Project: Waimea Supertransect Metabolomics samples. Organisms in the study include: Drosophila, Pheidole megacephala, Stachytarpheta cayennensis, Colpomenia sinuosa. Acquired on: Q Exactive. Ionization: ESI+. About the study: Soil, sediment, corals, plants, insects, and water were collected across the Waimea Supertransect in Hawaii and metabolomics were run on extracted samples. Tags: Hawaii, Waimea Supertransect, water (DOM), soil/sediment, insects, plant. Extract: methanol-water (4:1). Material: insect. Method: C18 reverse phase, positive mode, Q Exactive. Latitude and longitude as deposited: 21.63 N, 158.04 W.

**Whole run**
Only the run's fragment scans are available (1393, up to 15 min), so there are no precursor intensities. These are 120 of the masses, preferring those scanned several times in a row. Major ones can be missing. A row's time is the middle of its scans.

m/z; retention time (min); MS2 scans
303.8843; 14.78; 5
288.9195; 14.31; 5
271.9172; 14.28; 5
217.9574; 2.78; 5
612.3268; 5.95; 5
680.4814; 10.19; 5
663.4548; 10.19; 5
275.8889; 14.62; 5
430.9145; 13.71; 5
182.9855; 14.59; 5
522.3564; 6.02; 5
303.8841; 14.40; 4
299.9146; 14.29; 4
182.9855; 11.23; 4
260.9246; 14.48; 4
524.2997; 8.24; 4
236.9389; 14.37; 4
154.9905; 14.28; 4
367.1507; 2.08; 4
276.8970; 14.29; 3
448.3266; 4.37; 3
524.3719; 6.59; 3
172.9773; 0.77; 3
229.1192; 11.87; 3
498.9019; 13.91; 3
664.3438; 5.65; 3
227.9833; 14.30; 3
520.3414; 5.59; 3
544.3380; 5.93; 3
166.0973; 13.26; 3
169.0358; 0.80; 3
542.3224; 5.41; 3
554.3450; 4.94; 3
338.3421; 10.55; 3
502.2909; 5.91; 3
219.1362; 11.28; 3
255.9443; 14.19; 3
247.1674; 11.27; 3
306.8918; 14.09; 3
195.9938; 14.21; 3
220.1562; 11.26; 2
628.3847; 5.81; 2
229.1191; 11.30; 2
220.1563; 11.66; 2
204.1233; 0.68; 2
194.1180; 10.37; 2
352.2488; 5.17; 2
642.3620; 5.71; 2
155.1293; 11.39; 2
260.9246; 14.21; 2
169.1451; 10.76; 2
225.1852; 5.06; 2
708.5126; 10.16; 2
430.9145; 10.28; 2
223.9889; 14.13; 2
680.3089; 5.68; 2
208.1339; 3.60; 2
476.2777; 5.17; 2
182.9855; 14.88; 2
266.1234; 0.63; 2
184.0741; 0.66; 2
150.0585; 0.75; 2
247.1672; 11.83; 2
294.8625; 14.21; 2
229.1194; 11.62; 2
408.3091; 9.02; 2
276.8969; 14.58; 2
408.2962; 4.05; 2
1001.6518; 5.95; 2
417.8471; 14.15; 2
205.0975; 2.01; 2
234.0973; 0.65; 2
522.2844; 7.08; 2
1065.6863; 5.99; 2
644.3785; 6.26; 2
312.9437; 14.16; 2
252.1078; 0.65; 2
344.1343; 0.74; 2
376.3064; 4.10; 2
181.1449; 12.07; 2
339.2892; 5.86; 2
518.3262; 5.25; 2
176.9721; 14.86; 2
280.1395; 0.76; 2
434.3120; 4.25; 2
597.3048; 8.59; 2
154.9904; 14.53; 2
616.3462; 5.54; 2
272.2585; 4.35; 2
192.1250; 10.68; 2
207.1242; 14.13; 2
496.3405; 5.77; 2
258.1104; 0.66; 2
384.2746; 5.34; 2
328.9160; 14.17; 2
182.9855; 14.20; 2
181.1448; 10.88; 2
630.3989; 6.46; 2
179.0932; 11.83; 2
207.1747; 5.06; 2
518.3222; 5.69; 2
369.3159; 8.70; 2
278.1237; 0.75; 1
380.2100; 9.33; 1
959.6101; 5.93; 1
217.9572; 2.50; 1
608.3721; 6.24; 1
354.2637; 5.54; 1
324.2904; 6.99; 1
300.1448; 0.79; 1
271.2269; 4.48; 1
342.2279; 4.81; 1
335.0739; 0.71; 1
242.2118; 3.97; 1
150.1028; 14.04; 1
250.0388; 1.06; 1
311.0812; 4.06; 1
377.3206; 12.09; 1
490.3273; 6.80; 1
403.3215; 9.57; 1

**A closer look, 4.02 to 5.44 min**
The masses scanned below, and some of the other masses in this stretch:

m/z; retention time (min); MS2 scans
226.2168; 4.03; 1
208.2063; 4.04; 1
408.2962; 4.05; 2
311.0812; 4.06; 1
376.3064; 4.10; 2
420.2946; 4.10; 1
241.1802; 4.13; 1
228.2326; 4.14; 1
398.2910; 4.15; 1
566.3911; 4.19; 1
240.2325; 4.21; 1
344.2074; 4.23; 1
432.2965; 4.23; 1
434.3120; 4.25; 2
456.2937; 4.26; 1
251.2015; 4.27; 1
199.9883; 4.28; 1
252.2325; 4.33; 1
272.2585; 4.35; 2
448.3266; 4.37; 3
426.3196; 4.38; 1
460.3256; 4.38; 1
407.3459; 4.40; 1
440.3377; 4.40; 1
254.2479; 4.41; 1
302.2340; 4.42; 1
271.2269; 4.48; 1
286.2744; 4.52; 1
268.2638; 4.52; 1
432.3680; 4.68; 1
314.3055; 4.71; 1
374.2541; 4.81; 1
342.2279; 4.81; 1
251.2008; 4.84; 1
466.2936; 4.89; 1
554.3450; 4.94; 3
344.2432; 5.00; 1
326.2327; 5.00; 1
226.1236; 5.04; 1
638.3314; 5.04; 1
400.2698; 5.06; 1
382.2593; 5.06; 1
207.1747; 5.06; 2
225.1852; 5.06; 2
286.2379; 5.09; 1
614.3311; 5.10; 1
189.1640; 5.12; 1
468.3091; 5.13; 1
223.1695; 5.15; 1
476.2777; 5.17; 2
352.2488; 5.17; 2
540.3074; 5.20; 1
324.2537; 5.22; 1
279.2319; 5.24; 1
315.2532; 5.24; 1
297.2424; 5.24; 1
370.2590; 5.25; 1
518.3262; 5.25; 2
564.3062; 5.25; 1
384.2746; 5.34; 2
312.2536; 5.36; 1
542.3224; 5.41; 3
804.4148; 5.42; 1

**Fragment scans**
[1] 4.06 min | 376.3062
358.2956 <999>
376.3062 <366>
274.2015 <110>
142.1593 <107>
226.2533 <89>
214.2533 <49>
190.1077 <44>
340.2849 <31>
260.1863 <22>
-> Composition C20H42NO5+; not identified further. Estimated probability 1.00.
Annotated peaks:
  m/z 142.1593 C9H20N+
  m/z 190.1077 C8H16NO4+
  m/z 214.2533 C14H32N+
  m/z 226.2533 C15H32N+
  m/z 274.2015 C14H28NO4+
  m/z 358.2956 C20H40NO4+
  m/z 376.3062 precursor

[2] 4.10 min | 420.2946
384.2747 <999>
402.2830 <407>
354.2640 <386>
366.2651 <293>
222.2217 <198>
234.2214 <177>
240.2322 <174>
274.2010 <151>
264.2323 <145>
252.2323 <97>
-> Neutral losses: 2 H2O to 384.2747, 3 H2O to 366.2651, C6H12O6 to 240.2322.

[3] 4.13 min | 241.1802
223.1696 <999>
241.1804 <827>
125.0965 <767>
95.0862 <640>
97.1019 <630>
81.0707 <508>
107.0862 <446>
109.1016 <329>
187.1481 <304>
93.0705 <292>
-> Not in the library, but it fragments like FA 18:2;O offset by -56.0626 = -C4H8. Formula C14H24O3, [M+H]+. Treat the relationship as a lead only.
Annotated peaks:
  m/z 81.0707 C6H9+
  m/z 93.0705 C7H9+
  m/z 95.0862 C7H11+
  m/z 97.1019 C7H13+
  m/z 107.0862 C8H11+
  m/z 109.1016 C8H13+
  m/z 125.0965 C8H13O+
  m/z 187.1481 C14H19+
  m/z 223.1696 C14H23O2+
  m/z 241.1804 precursor

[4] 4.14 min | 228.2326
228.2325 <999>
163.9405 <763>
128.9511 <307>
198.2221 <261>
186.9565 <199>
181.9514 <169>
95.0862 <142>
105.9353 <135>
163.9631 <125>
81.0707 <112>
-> Ion C14H30NO+, likely [M+H]+ of C14H29NO; structure open. Much of the strong signal is not assigned to this ion.

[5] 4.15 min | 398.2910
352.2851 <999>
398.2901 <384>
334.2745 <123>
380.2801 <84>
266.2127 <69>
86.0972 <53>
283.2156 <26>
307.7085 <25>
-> Composition C22H40NO5+; not identified further. This scan alone may not settle the call. Estimated probability 0.95.
Annotated peaks:
  m/z 266.2127 C16H28NO2+
  m/z 334.2745 C21H36NO2+
  m/z 352.2851 C21H38NO3+
  m/z 380.2801 C22H38NO4+
  m/z 398.2901 precursor

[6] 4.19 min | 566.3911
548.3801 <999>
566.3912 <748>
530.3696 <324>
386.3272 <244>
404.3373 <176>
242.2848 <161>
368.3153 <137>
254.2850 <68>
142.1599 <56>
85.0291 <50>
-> Ion C28H56NO10+, likely [M+H]+ of C28H55NO10; structure open. Estimated probability 0.95.
Annotated peaks:
  m/z 85.0291 C4H5O2+
  m/z 142.1599 C9H20N+
  m/z 242.2848 C16H36N+
  m/z 254.2850 C17H36N+
  m/z 386.3272 C22H44NO4+
  m/z 404.3373 C22H46NO5+
  m/z 530.3696 C28H52NO8+
  m/z 548.3801 C28H54NO9+
  m/z 566.3912 precursor

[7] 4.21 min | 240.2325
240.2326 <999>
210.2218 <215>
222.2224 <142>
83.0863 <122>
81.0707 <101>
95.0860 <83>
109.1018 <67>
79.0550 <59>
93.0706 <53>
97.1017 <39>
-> Composition C15H30NO+; not identified further. Estimated probability 1.00.
Annotated peaks:
  m/z 79.0550 C6H7+
  m/z 81.0707 C6H9+
  m/z 83.0863 C6H11+
  m/z 93.0706 C7H9+
  m/z 95.0860 C7H11+
  m/z 97.1017 C7H13+
  m/z 109.1018 C8H13+
  m/z 210.2218 C14H28N+
  m/z 222.2224 C15H28N+
  m/z 240.2326 precursor

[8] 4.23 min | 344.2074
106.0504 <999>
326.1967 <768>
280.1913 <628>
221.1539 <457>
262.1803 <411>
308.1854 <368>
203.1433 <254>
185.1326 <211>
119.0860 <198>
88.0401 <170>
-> Ion C17H30NO6+, likely [M+H]+ of C17H29NO6; structure open. Estimated probability 0.95.
Annotated peaks:
  m/z 88.0401 C3H6NO2+
  m/z 106.0504 C3H8NO3+
  m/z 119.0860 C9H11+
  m/z 185.1326 C14H17+
  m/z 203.1433 C14H19O+
  m/z 221.1539 C14H21O2+
  m/z 262.1803 C16H24NO2+
  m/z 280.1913 C16H26NO3+
  m/z 326.1967 C17H28NO5+

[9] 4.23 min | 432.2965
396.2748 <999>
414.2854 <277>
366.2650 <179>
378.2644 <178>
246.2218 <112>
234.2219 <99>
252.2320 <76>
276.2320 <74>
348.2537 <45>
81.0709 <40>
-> Ion C22H42NO7+, likely [M+H]+ of C22H41NO7; structure open. Estimated probability 0.86.
Annotated peaks:
  m/z 234.2219 C16H28N+
  m/z 348.2537 C21H34NO3+
  m/z 366.2650 C21H36NO4+
  m/z 378.2644 C22H36NO4+
  m/z 396.2748 C22H38NO5+
  m/z 414.2854 C22H40NO6+

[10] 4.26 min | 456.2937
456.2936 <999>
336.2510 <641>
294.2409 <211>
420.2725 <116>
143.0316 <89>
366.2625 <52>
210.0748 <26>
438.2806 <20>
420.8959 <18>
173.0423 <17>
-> Ion C22H43NNaO7+, likely [M+Na]+ of C22H43NO7; structure open. Estimated probability 0.76.
Annotated peaks:
  m/z 143.0316 C4H8NaO4+
  m/z 210.0748 C8H13NNaO4+
  m/z 294.2409 C16H33NNaO2+
  m/z 336.2510 C18H35NNaO3+
  m/z 366.2625 C19H37NNaO4+
  m/z 456.2936 precursor

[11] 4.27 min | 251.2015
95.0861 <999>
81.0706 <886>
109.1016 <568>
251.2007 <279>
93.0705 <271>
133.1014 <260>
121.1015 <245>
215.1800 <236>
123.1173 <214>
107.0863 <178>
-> Composition C16H27O2+; not identified further. Estimated probability 1.00.
Annotated peaks:
  m/z 81.0706 C6H9+
  m/z 93.0705 C7H9+
  m/z 95.0861 C7H11+
  m/z 107.0863 C8H11+
  m/z 109.1016 C8H13+
  m/z 121.1015 C9H13+
  m/z 123.1173 C9H15+
  m/z 133.1014 C10H13+
  m/z 215.1800 C16H23+
  m/z 251.2007 precursor

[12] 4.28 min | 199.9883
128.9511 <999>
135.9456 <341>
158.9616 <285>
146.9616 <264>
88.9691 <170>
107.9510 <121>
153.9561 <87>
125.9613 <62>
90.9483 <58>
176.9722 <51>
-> Reads as inorganic or metal-containing ion. Estimated probability 0.80.

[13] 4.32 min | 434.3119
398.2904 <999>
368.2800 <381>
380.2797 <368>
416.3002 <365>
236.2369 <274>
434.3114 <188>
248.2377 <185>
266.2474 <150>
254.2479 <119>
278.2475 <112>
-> Comes out with scan 10, and the two masses fit one molecule, C22H43NO7, as [M+Na]+ there and [M+H]+ here. So this ion is probably C22H44NO7+.
Annotated peaks:
  m/z 254.2479 C16H32NO+
  m/z 368.2800 C21H38NO4+
  m/z 380.2797 C22H38NO4+
  m/z 398.2904 C22H40NO5+
  m/z 434.3114 precursor

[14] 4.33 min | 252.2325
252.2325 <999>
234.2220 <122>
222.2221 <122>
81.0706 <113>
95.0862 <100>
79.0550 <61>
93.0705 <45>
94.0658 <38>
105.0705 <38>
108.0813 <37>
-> A weak lead: SPB 16:2;O2, C16H31NO2, [M+H-H2O]+. Estimated probability 0.63.
Annotated peaks:
  m/z 79.0550 C6H7+
  m/z 81.0706 C6H9+
  m/z 93.0705 C7H9+
  m/z 94.0658 C6H8N+
  m/z 95.0862 C7H11+
  m/z 105.0705 C8H9+
  m/z 108.0813 C7H10N+
  m/z 222.2221 C15H28N+
  m/z 234.2220 C16H28N+
  m/z 252.2325 precursor

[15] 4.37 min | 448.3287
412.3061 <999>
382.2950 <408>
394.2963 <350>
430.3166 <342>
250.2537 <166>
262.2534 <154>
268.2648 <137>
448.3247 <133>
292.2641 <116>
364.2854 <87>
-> Neutral losses: C6H12O6 to 268.2648.

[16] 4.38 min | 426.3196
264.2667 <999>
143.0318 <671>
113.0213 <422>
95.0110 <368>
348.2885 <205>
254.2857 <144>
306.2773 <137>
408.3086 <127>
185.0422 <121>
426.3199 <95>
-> Ion C22H45NNaO5+, likely [M+Na]+ of C22H45NO5; structure open. Estimated probability 0.89.
Annotated peaks:
  m/z 95.0110 C3H4NaO2+
  m/z 113.0213 C3H6NaO3+
  m/z 143.0318 C4H8NaO4+
  m/z 185.0422 C6H10NaO5+
  m/z 254.2857 C17H36N+
  m/z 264.2667 C16H35NNa+
  m/z 306.2773 C18H37NNaO+
  m/z 348.2885 C20H39NNaO2+
  m/z 408.3086 C22H43NNaO4+
  m/z 426.3199 precursor

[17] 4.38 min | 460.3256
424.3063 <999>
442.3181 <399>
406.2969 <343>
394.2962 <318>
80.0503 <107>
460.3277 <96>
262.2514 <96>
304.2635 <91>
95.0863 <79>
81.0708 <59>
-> Composition C24H46NO7+; not identified further. Estimated probability 0.96.
Annotated peaks:
  m/z 80.0503 C5H6N+
  m/z 81.0708 C6H9+
  m/z 95.0863 C7H11+
  m/z 394.2962 C23H40NO4+
  m/z 406.2969 C24H40NO4+
  m/z 424.3063 C24H42NO5+
  m/z 442.3181 C24H44NO6+
  m/z 460.3277 precursor

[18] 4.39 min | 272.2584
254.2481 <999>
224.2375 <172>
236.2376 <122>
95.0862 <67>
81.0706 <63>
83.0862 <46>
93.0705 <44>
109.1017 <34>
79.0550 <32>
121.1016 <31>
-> Ion C16H34NO2+, likely [M+H]+ of C16H33NO2; structure open. Estimated probability 0.99.
Annotated peaks:
  m/z 81.0706 C6H9+
  m/z 83.0862 C6H11+
  m/z 93.0705 C7H9+
  m/z 95.0862 C7H11+
  m/z 224.2375 C15H30N+
  m/z 236.2376 C16H30N+
  m/z 254.2481 C16H32NO+

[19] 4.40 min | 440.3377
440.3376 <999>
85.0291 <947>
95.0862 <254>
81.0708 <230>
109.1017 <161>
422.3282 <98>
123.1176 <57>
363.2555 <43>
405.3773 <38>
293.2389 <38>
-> Ion C25H46NO5+, likely [M+H]+ of C25H45NO5; structure open. Estimated probability 0.83.
Annotated peaks:
  m/z 81.0708 C6H9+
  m/z 85.0291 C4H5O2+
  m/z 95.0862 C7H11+
  m/z 109.1017 C8H13+
  m/z 123.1176 C9H15+
  m/z 363.2555 C22H35O4+
  m/z 422.3282 C25H44NO4+
  m/z 440.3376 precursor

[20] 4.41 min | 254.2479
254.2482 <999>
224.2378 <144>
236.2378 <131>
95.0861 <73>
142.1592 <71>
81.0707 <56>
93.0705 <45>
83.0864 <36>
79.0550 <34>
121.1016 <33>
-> Comes out with scan 18, and together they fit one molecule, C16H33NO2, as [M+H]+ there and [M+H-H2O]+ here. So this ion is probably C16H32NO+.
Annotated peaks:
  m/z 79.0550 C6H7+
  m/z 81.0707 C6H9+
  m/z 83.0864 C6H11+
  m/z 93.0705 C7H9+
  m/z 95.0861 C7H11+
  m/z 121.1016 C9H13+
  m/z 142.1592 C9H20N+
  m/z 224.2378 C15H30N+
  m/z 236.2378 C16H30N+
  m/z 254.2482 precursor

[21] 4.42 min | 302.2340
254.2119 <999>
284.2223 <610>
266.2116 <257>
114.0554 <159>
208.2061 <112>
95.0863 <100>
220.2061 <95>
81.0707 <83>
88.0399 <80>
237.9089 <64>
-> Ion C16H32NO4+, likely [M+H]+ of C16H31NO4; structure open. Estimated probability 0.90.
Candidates for C16H31NO4 [M+H]+, with the chance of each:
  CCCCCCCCCC=CC(O)C(CO)NCC(=O)O (in silico), p=0.14
  something else, p=0.86
Annotated peaks:
  m/z 81.0707 C6H9+
  m/z 88.0399 C3H6NO2+
  m/z 95.0863 C7H11+
  m/z 114.0554 C5H8NO2+
  m/z 208.2061 C14H26N+
  m/z 220.2061 C15H26N+
  m/z 254.2119 C15H28NO2+
  m/z 266.2116 C16H28NO2+
  m/z 284.2223 C16H30NO3+

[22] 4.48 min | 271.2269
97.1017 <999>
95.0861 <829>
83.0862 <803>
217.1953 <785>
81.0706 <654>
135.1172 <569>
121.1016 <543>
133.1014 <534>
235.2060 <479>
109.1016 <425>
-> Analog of 12-Hydroxy lauric acid (O=C(O)CCCCCCCCCCCO); mass difference +54.0470, +C4H6. Ion C16H31O3+, neutral C16H30O3. The link is tentative.
Annotated peaks:
  m/z 81.0706 C6H9+
  m/z 83.0862 C6H11+
  m/z 95.0861 C7H11+
  m/z 97.1017 C7H13+
  m/z 109.1016 C8H13+
  m/z 121.1016 C9H13+
  m/z 133.1014 C10H13+
  m/z 135.1172 C10H15+
  m/z 217.1953 C16H25+
  m/z 235.2060 C16H27O+

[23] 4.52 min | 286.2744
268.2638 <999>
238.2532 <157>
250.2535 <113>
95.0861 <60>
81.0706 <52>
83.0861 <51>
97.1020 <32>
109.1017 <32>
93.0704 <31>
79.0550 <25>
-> Ion C17H36NO2+, likely [M+H]+ of C17H35NO2; structure open. Estimated probability 1.00.
Annotated peaks:
  m/z 81.0706 C6H9+
  m/z 83.0861 C6H11+
  m/z 95.0861 C7H11+
  m/z 238.2532 C16H32N+
  m/z 250.2535 C17H32N+
  m/z 268.2638 C17H34NO+

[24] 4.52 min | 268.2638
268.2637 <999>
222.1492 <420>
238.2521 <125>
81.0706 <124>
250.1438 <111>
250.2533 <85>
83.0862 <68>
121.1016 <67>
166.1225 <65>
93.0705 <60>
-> Appears at about the same time as scan 23, and together they fit one molecule, C17H35NO2, as [M+H]+ there and [M+H-H2O]+ here. The ion is then C17H34NO+.

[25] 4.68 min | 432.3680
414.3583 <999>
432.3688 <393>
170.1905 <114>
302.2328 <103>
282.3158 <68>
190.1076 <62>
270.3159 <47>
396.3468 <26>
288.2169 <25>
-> Ion C24H50NO5+, likely [M+H]+ of C24H49NO5; structure open. Estimated probability 0.97. Likely class: Organooxygen compounds.
Annotated peaks:
  m/z 170.1905 C11H24N+
  m/z 190.1076 C8H16NO4+
  m/z 270.3159 C18H40N+
  m/z 282.3158 C19H40N+
  m/z 302.2328 C16H32NO4+
  m/z 414.3583 C24H48NO4+
  m/z 432.3688 precursor

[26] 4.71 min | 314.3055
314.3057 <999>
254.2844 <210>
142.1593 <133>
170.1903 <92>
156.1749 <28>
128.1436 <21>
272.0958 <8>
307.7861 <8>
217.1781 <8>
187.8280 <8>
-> Composition C19H40NO2+; not identified further. Estimated probability 0.99.
Annotated peaks:
  m/z 128.1436 C8H18N+
  m/z 142.1593 C9H20N+
  m/z 156.1749 C10H22N+
  m/z 170.1903 C11H24N+
  m/z 254.2844 C17H36N+
  m/z 314.3057 precursor

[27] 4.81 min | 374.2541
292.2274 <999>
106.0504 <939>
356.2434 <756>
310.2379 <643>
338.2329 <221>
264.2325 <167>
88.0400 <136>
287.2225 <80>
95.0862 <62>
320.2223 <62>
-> Ion C19H36NO6+, likely [M+H]+ of C19H35NO6; structure open. Estimated probability 0.99.
Candidates for C19H35NO6 [M+H]+, with the chance of each:
  O=C(O)CCCCCCCCCCCCCCC(=O)NC(CO)C(=O)O (in silico), p=0.20
  something else, p=0.80
Annotated peaks:
  m/z 88.0400 C3H6NO2+
  m/z 95.0862 C7H11+
  m/z 106.0504 C3H8NO3+
  m/z 264.2325 C17H30NO+
  m/z 287.2225 C16H31O4+
  m/z 292.2274 C18H30NO2+
  m/z 310.2379 C18H32NO3+
  m/z 320.2223 C19H30NO3+
  m/z 338.2329 C19H32NO4+
  m/z 356.2434 C19H34NO5+

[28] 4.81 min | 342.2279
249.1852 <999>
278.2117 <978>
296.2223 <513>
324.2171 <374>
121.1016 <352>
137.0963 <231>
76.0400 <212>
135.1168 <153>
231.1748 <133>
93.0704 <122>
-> Ion C18H32NO5+, likely [M+H]+ of C18H31NO5; structure open. Estimated probability 0.90.
Annotated peaks:
  m/z 76.0400 C2H6NO2+
  m/z 93.0704 C7H9+
  m/z 121.1016 C9H13+
  m/z 135.1168 C10H15+
  m/z 137.0963 C9H13O+
  m/z 231.1748 C16H23O+
  m/z 249.1852 C16H25O2+
  m/z 278.2117 C17H28NO2+
  m/z 296.2223 C17H30NO3+
  m/z 324.2171 C18H30NO4+

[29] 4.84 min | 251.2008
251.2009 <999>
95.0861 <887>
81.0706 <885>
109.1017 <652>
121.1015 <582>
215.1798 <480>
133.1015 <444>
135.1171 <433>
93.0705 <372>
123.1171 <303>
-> Composition C16H27O2+; not identified further. Estimated probability 1.00.
Annotated peaks:
  m/z 81.0706 C6H9+
  m/z 93.0705 C7H9+
  m/z 95.0861 C7H11+
  m/z 109.1017 C8H13+
  m/z 121.1015 C9H13+
  m/z 123.1171 C9H15+
  m/z 133.1015 C10H13+
  m/z 135.1171 C10H15+
  m/z 215.1798 C16H23+
  m/z 251.2009 precursor

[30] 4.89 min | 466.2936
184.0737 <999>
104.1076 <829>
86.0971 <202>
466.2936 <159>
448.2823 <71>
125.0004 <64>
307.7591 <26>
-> Level 3: LPC 14:1 | C22H44NO7P | [M+H]+.
Annotated peaks:
  m/z 86.0971 C5H12N+
  m/z 104.1076 C5H14NO+
  m/z 125.0004 C2H6O4P+
  m/z 184.0737 C5H15NO4P+
  m/z 448.2823 C22H43NO6P+
  m/z 466.2936 precursor

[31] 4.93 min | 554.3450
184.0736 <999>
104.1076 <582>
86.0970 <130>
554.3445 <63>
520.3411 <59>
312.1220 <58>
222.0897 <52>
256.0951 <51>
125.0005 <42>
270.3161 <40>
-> A weak lead: PC 18:0;O, C26H52NO9P, [M+H]+. Estimated probability 0.91.
Annotated peaks:
  m/z 86.0970 C5H12N+
  m/z 104.1076 C5H14NO+
  m/z 125.0005 C2H6O4P+
  m/z 184.0736 C5H15NO4P+
  m/z 222.0897 C8H17NO4P+
  m/z 256.0951 C8H19NO6P+
  m/z 312.1220 C11H23NO7P+
  m/z 554.3445 precursor

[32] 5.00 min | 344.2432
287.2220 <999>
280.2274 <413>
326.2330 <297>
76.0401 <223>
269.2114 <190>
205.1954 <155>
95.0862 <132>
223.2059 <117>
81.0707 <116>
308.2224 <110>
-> Ion C18H34NO5+, likely [M+H]+ of C18H33NO5; structure open. Estimated probability 0.99.
Candidates for C18H33NO5 [M+H]+, with the chance of each:
  16-(carboxymethylamino)-16-oxohexadecanoic acid, O=C(O)CCCCCCCCCCCCCCC(=O)NCC(=O)O (in silico), p=0.22
  something else, p=0.78
Annotated peaks:
  m/z 76.0401 C2H6NO2+
  m/z 81.0707 C6H9+
  m/z 95.0862 C7H11+
  m/z 205.1954 C15H25+
  m/z 223.2059 C15H27O+
  m/z 269.2114 C16H29O3+
  m/z 280.2274 C17H30NO2+
  m/z 287.2220 C16H31O4+
  m/z 308.2224 C18H30NO3+
  m/z 326.2330 C18H32NO4+

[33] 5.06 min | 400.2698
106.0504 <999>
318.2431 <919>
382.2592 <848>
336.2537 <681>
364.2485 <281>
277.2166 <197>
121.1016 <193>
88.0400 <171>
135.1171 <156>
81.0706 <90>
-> Ion C21H38NO6+, likely [M+H]+ of C21H37NO6; structure open. Estimated probability 0.93.
Annotated peaks:
  m/z 81.0706 C6H9+
  m/z 88.0400 C3H6NO2+
  m/z 106.0504 C3H8NO3+
  m/z 121.1016 C9H13+
  m/z 135.1171 C10H15+
  m/z 277.2166 C18H29O2+
  m/z 318.2431 C20H32NO2+
  m/z 336.2537 C20H34NO3+
  m/z 364.2485 C21H34NO4+
  m/z 382.2592 C21H36NO5+

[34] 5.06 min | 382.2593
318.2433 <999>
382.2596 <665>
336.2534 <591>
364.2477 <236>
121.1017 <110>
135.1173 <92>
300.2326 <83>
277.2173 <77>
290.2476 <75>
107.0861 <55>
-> Comes out with scan 33, and together they fit one molecule, C21H37NO6, as [M+H]+ there and [M+H-H2O]+ here. The ion is then C21H36NO5+.
Annotated peaks:
  m/z 107.0861 C8H11+
  m/z 121.1017 C9H13+
  m/z 135.1173 C10H15+
  m/z 277.2173 C18H29O2+
  m/z 300.2326 C20H30NO+
  m/z 318.2433 C20H32NO2+
  m/z 336.2534 C20H34NO3+
  m/z 382.2596 precursor

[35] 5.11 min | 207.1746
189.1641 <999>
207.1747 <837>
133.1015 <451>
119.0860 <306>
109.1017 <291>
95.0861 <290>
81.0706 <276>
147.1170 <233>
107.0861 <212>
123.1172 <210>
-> Composition C14H23O+; not identified further. Estimated probability 1.00.
Annotated peaks:
  m/z 81.0706 C6H9+
  m/z 95.0861 C7H11+
  m/z 107.0861 C8H11+
  m/z 109.1017 C8H13+
  m/z 119.0860 C9H11+
  m/z 123.1172 C9H15+
  m/z 133.1015 C10H13+
  m/z 147.1170 C11H15+
  m/z 189.1641 C14H21+
  m/z 207.1747 precursor

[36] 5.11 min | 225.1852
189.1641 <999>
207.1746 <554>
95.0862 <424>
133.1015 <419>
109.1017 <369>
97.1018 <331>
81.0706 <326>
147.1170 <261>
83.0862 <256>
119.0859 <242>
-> Level 3: related to the [M+H-H2O]+ ion of 12-Hydroxy lauric acid, O=C(O)CCCCCCCCCCCO, with +C2H2 (+26.0157 Da). That gives C14H25O2+. Most simply C2H2 more (two carbons and a double bond), position undetermined.
Annotated peaks:
  m/z 81.0706 C6H9+
  m/z 83.0862 C6H11+
  m/z 95.0862 C7H11+
  m/z 97.1018 C7H13+
  m/z 109.1017 C8H13+
  m/z 119.0859 C9H11+
  m/z 147.1170 C11H15+
  m/z 189.1641 C14H21+
  m/z 207.1746 C14H23O+

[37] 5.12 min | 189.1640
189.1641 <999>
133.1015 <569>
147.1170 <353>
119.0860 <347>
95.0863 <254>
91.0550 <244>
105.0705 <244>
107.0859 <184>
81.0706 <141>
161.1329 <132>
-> Composition C14H21+; not identified further. Possibly formed in the source. Estimated probability 1.00.
Annotated peaks:
  m/z 81.0706 C6H9+
  m/z 91.0550 C7H7+
  m/z 95.0863 C7H11+
  m/z 105.0705 C8H9+
  m/z 107.0859 C8H11+
  m/z 119.0860 C9H11+
  m/z 133.1015 C10H13+
  m/z 147.1170 C11H15+
  m/z 161.1329 C12H17+
  m/z 189.1641 precursor

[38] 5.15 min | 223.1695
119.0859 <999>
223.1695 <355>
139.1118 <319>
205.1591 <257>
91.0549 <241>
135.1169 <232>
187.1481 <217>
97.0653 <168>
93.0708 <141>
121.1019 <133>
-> Ion C14H23O2+, likely [M+H]+ of C14H22O2; structure open. Estimated probability 0.82.
Annotated peaks:
  m/z 91.0549 C7H7+
  m/z 93.0708 C7H9+
  m/z 97.0653 C6H9O+
  m/z 119.0859 C9H11+
  m/z 121.1019 C9H13+
  m/z 135.1169 C10H15+
  m/z 139.1118 C9H15O+
  m/z 187.1481 C14H19+
  m/z 205.1591 C14H21O+
  m/z 223.1695 precursor

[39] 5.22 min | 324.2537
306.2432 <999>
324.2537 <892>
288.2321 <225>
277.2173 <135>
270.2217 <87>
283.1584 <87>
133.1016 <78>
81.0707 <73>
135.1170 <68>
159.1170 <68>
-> Composition C19H34NO3+; not identified further. Estimated probability 0.98.
Annotated peaks:
  m/z 81.0707 C6H9+
  m/z 133.1016 C10H13+
  m/z 135.1170 C10H15+
  m/z 159.1170 C12H15+
  m/z 270.2217 C19H28N+
  m/z 277.2173 C18H29O2+
  m/z 306.2432 C19H32NO2+
  m/z 324.2537 precursor

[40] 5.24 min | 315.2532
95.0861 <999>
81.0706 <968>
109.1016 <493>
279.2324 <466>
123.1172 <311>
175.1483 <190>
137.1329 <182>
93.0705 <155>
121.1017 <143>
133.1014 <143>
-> Ion C18H35O4+, likely [M+H]+ of C18H34O4; structure open. Estimated probability 0.80.
Candidates for C18H34O4 [M+H]+, with the chance of each:
  18-hydroxy-(9,10)-epoxy-octadecanoate, O=C(O)CCCCCCCC1OC1CCCCCCCCO, p=0.10
  something else, p=0.90
Annotated peaks:
  m/z 81.0706 C6H9+
  m/z 93.0705 C7H9+
  m/z 95.0861 C7H11+
  m/z 109.1016 C8H13+
  m/z 121.1017 C9H13+
  m/z 123.1172 C9H15+
  m/z 133.1014 C10H13+
  m/z 137.1329 C10H17+
  m/z 279.2324 C18H31O2+

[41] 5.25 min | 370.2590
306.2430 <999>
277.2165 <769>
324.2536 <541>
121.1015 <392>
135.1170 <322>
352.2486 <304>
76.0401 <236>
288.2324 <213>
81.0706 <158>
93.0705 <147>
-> A weak lead: FA 18:2;O2 amide of glycine, C20H35NO5, [M+H]+. Estimated probability 0.54.
Annotated peaks:
  m/z 76.0401 C2H6NO2+
  m/z 81.0706 C6H9+
  m/z 93.0705 C7H9+
  m/z 121.1015 C9H13+
  m/z 135.1170 C10H15+
  m/z 277.2165 C18H29O2+
  m/z 288.2324 C19H30NO+
  m/z 306.2430 C19H32NO2+
  m/z 324.2536 C19H34NO3+
  m/z 352.2486 C20H34NO4+

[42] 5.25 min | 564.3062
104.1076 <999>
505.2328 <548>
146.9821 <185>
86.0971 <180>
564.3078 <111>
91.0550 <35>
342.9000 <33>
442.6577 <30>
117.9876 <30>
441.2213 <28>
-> A weak lead: LPC 20:5, C28H48NO7P, [M+Na]+. Estimated probability 0.51.
Annotated peaks:
  m/z 86.0971 C5H12N+
  m/z 104.1076 C5H14NO+
  m/z 146.9821 C2H5NaO4P+
  m/z 505.2328 C25H39NaO7P+
  m/z 564.3078 precursor

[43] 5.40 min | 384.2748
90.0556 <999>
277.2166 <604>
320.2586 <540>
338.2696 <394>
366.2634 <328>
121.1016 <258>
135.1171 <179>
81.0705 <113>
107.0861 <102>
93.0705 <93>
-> Ion C21H38NO5+, likely [M+H]+ of C21H37NO5; structure open. Estimated probability 0.80.
Annotated peaks:
  m/z 81.0705 C6H9+
  m/z 90.0556 C3H8NO2+
  m/z 93.0705 C7H9+
  m/z 107.0861 C8H11+
  m/z 121.1016 C9H13+
  m/z 135.1171 C10H15+
  m/z 277.2166 C18H29O2+
  m/z 320.2586 C20H34NO2+
  m/z 338.2696 C20H36NO3+

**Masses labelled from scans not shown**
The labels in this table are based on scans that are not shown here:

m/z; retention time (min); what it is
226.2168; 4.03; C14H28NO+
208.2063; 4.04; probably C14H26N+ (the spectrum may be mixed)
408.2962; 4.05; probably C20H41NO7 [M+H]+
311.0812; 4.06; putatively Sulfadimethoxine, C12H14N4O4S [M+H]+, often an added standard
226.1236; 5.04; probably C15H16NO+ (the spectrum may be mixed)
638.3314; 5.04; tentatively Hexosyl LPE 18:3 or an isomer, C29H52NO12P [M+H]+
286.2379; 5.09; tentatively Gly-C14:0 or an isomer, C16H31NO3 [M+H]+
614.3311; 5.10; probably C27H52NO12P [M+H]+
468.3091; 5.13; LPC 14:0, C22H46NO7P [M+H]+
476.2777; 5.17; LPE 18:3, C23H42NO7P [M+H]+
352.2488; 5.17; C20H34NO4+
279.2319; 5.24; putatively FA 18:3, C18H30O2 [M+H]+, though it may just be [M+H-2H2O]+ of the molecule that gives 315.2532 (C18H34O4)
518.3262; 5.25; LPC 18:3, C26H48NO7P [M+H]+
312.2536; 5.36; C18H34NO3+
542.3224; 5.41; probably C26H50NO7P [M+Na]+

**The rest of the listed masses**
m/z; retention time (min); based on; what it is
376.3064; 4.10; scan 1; C20H42NO5+
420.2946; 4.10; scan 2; unknown
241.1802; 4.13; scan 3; probably C14H24O3 [M+H]+
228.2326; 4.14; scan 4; probably C14H29NO [M+H]+ (the spectrum may be mixed)
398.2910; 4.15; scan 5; probably C22H40NO5+
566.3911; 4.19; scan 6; probably C28H55NO10 [M+H]+
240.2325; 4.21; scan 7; C15H30NO+
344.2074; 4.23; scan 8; probably C17H29NO6 [M+H]+
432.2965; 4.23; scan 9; probably C22H41NO7 [M+H]+
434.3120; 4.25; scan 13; probably C22H43NO7 [M+H]+
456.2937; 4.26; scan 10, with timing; probably [M+Na]+ of the molecule that gives 434.3120 (C22H43NO7)
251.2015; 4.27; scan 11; C16H27O2+
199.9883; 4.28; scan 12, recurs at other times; probably an inorganic or metal-containing ion (perhaps background, or a peak's tail)
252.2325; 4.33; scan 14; tentatively SPB 16:2;O2, C16H31NO2 [M+H-H2O]+
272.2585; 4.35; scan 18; probably C16H33NO2 [M+H]+
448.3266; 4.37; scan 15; unknown
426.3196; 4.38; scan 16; probably C22H45NO5 [M+Na]+
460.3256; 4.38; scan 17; C24H46NO7+
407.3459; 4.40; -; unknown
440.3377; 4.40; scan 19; probably C25H45NO5 [M+H]+
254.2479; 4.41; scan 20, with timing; probably [M+H-H2O]+ of the molecule that gives 272.2585 (C16H33NO2)
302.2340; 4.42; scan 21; probably C16H31NO4 [M+H]+
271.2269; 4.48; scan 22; C16H31O3+
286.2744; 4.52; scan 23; probably C17H35NO2 [M+H]+
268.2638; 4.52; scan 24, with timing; probably [M+H-H2O]+ of the molecule that gives 286.2744 (C17H35NO2)
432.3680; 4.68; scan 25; probably C24H49NO5 [M+H]+
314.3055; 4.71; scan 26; C19H40NO2+
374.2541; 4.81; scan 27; probably C19H35NO6 [M+H]+
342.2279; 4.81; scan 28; probably C18H31NO5 [M+H]+
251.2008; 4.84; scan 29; C16H27O2+
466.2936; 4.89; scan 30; LPC 14:1, C22H44NO7P [M+H]+
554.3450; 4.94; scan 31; tentatively PC 18:0;O, C26H52NO9P [M+H]+
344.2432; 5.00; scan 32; probably C18H33NO5 [M+H]+
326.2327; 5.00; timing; probably [M+H-H2O]+ of the molecule that gives 344.2432 (C18H33NO5)
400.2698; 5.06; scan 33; probably C21H37NO6 [M+H]+
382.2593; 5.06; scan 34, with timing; probably [M+H-H2O]+ of the molecule that gives 400.2698 (C21H37NO6)
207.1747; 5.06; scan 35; C14H23O+
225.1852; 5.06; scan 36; C14H25O2+
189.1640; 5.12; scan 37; C14H21+
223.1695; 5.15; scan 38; probably C14H22O2 [M+H]+
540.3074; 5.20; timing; probably [M+Na]+ of the molecule that gives 518.3262 (LPC 18:3)
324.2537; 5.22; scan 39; C19H34NO3+
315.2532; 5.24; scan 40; probably C18H34O4 [M+H]+
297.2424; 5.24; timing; probably [M+H-H2O]+ of the molecule that gives 315.2532 (C18H34O4)
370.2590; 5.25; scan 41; tentatively FA 18:2;O2 amide of glycine, C20H35NO5 [M+H]+
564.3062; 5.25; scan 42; tentatively LPC 20:5, C28H48NO7P [M+Na]+
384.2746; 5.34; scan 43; probably C21H37NO5 [M+H]+
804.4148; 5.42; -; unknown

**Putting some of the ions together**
- At 4.25 min, 2 masses probably come from one molecule, C22H43NO7: 434.3120 [M+H]+ and 456.2937 [M+Na]+.
- At 4.35 min, 2 masses probably come from one molecule, C16H33NO2: 272.2585 [M+H]+ and 254.2479 [M+H-H2O]+.
- At 4.52 min, 2 masses probably come from one molecule, C17H35NO2: 286.2744 [M+H]+ and 268.2638 [M+H-H2O]+.
- At 5.00 min, 2 masses probably come from one molecule, C18H33NO5: 344.2432 [M+H]+ and 326.2327 [M+H-H2O]+.
- At 5.06 min, 2 masses probably come from one molecule, C21H37NO6: 400.2698 [M+H]+ and 382.2593 [M+H-H2O]+.
- At 5.24 min, 2 masses probably come from one molecule, C18H34O4: 315.2532 [M+H]+ and 297.2424 [M+H-H2O]+.
- At 5.25 min, 2 masses probably come from one molecule, LPC 18:3 (C26H48NO7P): 518.3262 [M+H]+ and 540.3074 [M+Na]+.